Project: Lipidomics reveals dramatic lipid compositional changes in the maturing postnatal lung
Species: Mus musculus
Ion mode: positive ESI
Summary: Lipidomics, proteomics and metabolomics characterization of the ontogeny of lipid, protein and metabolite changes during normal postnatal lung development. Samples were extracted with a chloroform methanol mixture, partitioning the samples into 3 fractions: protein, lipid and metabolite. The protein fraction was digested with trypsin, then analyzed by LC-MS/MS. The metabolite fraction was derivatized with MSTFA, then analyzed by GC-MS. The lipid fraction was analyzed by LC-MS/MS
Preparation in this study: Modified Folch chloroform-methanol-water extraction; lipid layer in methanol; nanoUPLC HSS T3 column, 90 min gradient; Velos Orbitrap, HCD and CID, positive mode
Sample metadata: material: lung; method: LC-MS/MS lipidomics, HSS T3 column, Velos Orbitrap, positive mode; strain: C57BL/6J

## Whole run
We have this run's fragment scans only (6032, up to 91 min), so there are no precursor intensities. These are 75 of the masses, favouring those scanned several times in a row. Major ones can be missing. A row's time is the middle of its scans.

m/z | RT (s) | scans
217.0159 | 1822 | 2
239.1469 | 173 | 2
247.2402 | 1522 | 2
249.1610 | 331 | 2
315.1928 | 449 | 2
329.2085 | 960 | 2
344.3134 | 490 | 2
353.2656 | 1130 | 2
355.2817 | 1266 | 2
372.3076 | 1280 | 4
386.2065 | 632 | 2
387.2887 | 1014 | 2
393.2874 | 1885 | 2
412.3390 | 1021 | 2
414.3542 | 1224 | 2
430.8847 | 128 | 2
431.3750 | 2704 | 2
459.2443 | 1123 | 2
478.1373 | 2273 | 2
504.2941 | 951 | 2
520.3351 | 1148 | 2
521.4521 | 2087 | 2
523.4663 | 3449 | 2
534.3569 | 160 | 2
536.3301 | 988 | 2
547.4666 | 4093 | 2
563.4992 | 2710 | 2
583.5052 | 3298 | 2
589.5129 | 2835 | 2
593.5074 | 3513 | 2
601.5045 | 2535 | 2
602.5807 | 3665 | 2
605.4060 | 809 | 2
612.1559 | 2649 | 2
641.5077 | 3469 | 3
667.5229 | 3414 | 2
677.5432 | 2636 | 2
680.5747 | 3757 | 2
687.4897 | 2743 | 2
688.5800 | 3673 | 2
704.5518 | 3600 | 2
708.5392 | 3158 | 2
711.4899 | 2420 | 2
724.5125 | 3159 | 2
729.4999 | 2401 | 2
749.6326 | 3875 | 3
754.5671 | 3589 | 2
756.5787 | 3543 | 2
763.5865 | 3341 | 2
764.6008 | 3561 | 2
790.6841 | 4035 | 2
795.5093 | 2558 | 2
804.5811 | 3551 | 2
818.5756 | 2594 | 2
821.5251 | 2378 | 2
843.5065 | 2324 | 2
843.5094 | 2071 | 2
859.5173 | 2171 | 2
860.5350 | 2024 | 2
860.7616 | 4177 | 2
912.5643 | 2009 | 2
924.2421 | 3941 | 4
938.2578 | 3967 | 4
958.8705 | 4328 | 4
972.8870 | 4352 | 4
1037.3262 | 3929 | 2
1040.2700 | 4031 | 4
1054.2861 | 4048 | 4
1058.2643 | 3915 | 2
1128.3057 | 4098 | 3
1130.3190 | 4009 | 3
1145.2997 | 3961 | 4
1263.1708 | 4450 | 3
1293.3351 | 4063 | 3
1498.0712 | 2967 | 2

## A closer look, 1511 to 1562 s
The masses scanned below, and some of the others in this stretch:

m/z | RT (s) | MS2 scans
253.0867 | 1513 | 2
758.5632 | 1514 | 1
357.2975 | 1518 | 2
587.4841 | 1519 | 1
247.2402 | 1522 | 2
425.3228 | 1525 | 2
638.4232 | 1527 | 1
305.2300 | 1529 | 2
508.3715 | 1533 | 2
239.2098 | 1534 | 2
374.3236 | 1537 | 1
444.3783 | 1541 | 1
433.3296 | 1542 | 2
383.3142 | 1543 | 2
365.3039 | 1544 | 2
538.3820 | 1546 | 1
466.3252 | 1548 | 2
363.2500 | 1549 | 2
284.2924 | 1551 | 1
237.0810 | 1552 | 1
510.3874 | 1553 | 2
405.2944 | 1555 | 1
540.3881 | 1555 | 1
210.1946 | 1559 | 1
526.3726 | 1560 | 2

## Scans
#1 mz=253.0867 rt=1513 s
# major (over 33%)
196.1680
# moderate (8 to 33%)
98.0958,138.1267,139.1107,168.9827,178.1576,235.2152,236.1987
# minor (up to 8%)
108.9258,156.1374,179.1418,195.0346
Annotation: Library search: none. No confident formula. Small ions: 139.1107 C9H15O+.

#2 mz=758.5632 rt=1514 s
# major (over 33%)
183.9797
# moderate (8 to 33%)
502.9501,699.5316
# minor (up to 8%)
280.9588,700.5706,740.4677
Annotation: Tentative composition C42H81NO8P+. A better scan would help confirm this.

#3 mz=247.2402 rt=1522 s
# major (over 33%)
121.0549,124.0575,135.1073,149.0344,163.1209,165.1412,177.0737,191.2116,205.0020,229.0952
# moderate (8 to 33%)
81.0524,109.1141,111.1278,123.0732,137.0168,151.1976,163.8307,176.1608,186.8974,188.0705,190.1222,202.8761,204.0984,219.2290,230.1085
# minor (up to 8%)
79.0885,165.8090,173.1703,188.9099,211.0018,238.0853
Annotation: Composition C18H31+; not identified further. A better scan would help confirm this. Much of the strong signal is not assigned to this ion.

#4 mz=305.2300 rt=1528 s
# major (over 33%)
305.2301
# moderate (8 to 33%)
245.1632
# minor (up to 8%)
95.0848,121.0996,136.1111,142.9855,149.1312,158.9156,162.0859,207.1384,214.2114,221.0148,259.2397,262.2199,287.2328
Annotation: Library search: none. No confident formula. Small ions: 149.1312 C11H17+, 136.1111 C9H14N+, 95.0848 C7H11+.

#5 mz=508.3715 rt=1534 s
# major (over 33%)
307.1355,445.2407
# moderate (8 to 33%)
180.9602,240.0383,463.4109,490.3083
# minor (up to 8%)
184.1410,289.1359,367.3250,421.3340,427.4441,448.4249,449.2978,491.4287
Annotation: Tentative composition C26H55NO6P+. Much of the strong signal is not assigned to this ion.

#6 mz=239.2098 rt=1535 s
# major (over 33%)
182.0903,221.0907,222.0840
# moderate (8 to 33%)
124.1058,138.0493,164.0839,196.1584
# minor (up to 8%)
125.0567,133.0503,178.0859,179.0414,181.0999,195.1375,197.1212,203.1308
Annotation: Composition C14H27N2O+; not identified further. A better scan would help confirm this. Much of the strong signal is not assigned to this ion.

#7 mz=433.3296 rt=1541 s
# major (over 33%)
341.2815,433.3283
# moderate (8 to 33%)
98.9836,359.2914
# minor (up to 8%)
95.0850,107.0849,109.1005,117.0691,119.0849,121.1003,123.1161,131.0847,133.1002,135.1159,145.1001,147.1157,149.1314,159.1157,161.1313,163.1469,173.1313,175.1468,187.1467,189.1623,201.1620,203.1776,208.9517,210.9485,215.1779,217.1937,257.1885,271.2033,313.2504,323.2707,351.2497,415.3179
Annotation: C27H45O4+; most likely C27H44O4 as [M+H]+. No structure assigned. Confidence 0.77.
Annotated peaks:
- 95.0850 C7H11+
- 107.0849 C8H11+
- 109.1005 C8H13+
- 119.0849 C9H11+
- 121.1003 C9H13+
- 123.1161 C9H15+
- 131.0847 C10H11+
- 133.1002 C10H13+
- 135.1159 C10H15+
- 145.1001 C11H13+
- 147.1157 C11H15+
- 149.1314 C11H17+
- 159.1157 C12H15+
- 161.1313 C12H17+
- 163.1469 C12H19+
- 173.1313 C13H17+
- 175.1468 C13H19+
- 187.1467 C14H19+
- 189.1623 C14H21+
- 201.1620 C15H21+
- 203.1776 C15H23+
- 215.1779 C16H23+
- 217.1937 C16H25+
- 257.1885 C18H25O+
- 271.2033 C19H27O+
- 313.2504 C22H33O+
- 323.2707 C24H35+
- 341.2815 C24H37O+ (loss of C3H8O3)
- 359.2914 C24H39O2+ (loss of C3H6O2)
- 415.3179 C27H43O3+ (loss of H2O)
- 433.3283 C27H45O4+ (precursor)

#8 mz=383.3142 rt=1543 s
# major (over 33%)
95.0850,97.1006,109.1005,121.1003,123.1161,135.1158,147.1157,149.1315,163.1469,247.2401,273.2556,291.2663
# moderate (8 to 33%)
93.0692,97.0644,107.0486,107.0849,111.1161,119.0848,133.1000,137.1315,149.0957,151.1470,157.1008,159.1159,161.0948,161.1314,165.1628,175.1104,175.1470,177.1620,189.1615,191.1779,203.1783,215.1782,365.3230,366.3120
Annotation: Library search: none. No confident formula. Small ions: 165.1628 C12H21+, 163.1469 C12H19+, 161.1314 C12H17+, 159.1159 C12H15+, 151.1470 C11H19+, 149.1315 C11H17+, 147.1157 C11H15+, 137.1315 C10H17+, 135.1158 C10H15+, 133.1000 C10H13+, 123.1161 C9H15+, 121.1003 C9H13+, 119.0848 C9H11+, 111.1161 C8H15+, 109.1005 C8H13+, 107.0849 C8H11+, 107.0486 C7H7O+, 97.1006 C7H13+, 97.0644 C6H9O+, 95.0850 C7H11+, 93.0692 C7H9+.

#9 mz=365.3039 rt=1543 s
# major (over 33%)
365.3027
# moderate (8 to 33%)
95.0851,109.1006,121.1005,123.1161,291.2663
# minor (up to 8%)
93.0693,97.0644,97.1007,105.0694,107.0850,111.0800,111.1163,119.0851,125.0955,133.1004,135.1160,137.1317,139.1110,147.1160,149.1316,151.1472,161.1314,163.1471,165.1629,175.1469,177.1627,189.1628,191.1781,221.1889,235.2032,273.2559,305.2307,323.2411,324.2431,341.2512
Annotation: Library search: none. No confident formula. Small ions: 165.1629 C12H21+, 163.1471 C12H19+, 161.1314 C12H17+, 151.1472 C11H19+, 149.1316 C11H17+, 147.1160 C11H15+, 139.1110 C9H15O+, 137.1317 C10H17+, 135.1160 C10H15+, 133.1004 C10H13+, 125.0955 C8H13O+, 123.1161 C9H15+, 121.1005 C9H13+, 119.0851 C9H11+, 111.1163 C8H15+, 111.0800 C7H11O+, 109.1006 C8H13+, 107.0850 C8H11+, 105.0694 C8H9+, 97.1007 C7H13+, 97.0644 C6H9O+, 95.0851 C7H11+, 93.0693 C7H9+.

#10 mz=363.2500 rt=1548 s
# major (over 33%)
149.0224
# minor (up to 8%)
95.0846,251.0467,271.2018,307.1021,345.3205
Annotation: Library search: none. Candidate ion formulas, none certain: C22H35O4+ 0.19.

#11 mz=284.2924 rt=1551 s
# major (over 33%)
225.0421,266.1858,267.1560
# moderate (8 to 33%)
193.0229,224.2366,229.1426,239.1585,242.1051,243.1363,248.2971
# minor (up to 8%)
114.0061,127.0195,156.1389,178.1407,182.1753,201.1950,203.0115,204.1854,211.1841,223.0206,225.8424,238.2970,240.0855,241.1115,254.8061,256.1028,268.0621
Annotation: Tentative composition C18H38NO+. Much of the strong signal is not assigned to this ion.

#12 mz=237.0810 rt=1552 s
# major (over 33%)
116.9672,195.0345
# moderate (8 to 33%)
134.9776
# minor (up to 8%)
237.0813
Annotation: Likely inorganic or metal-containing ion. Confidence 0.93.

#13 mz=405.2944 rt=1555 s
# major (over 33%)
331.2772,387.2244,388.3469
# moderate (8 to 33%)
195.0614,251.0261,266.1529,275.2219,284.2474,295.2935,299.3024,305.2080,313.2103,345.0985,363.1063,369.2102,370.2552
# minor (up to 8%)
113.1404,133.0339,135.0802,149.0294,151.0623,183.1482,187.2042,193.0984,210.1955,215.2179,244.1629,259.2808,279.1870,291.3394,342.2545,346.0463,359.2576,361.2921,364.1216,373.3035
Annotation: Tentative composition C23H42NaO4+. This ion alone may not settle the call. Much of the strong signal is not assigned to this ion.

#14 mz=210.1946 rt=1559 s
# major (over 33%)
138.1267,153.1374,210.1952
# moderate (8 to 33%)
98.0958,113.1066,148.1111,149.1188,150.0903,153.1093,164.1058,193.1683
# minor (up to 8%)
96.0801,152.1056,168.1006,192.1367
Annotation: C12H24N3+; most likely C12H23N3 as [M+H]+. No structure assigned. Confidence 0.85.
Annotated peaks:
- 96.0801 C6H10N+
- 98.0958 C6H12N+
- 113.1066 C6H13N2+ (loss of C6H11N)
- 138.1267 C9H16N+ (loss of C3H8N2)
- 149.1188 C10H15N+•
- 153.1374 C9H17N2+ (loss of C3H7N)
- 193.1683 C12H21N2+ (loss of NH3)
- 210.1952 C12H24N3+ (precursor)

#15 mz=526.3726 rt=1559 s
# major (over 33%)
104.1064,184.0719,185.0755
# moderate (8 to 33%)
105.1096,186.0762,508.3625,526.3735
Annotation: Tentative composition C26H55NO7P+. What was isolated is the M+2 isotope of that ion. Confidence 0.83.

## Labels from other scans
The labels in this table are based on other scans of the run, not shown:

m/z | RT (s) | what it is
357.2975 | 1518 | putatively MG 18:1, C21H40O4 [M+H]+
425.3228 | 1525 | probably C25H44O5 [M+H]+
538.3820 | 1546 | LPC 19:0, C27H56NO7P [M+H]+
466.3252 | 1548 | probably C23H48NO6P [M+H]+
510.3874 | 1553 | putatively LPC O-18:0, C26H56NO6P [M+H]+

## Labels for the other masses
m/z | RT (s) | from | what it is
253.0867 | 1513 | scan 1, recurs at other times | not assigned (perhaps background, or a peak's tail)
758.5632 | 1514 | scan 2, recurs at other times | tentatively C42H81NO8P+ (perhaps background, or a peak's tail)
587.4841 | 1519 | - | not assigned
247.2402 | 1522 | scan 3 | probably C18H31+ (the spectrum may be mixed)
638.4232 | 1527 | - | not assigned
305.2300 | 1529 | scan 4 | not assigned
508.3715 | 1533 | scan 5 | tentatively C26H55NO6P+ (the spectrum may be mixed)
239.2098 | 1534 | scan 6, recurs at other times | probably C14H27N2O+ (the spectrum may be mixed) (perhaps background, or a peak's tail)
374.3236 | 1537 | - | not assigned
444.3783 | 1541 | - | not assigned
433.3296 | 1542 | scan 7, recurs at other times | probably C27H44O4 [M+H]+ (perhaps background, or a peak's tail)
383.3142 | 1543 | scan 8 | not assigned
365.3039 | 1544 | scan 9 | not assigned
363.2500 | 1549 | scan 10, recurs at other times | not assigned (perhaps background, or a peak's tail)
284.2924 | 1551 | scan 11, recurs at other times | tentatively C18H38NO+ (the spectrum may be mixed) (perhaps background, or a peak's tail)
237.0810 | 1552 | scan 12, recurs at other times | probably an inorganic or metal-containing ion (perhaps background, or a peak's tail)
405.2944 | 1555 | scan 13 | tentatively C23H42NaO4+ (the spectrum may be mixed)
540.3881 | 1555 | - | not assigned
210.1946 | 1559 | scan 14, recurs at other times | probably C12H23N3 [M+H]+ (perhaps background, or a peak's tail)
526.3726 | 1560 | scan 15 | perhaps an isotope peak of C26H55NO7P+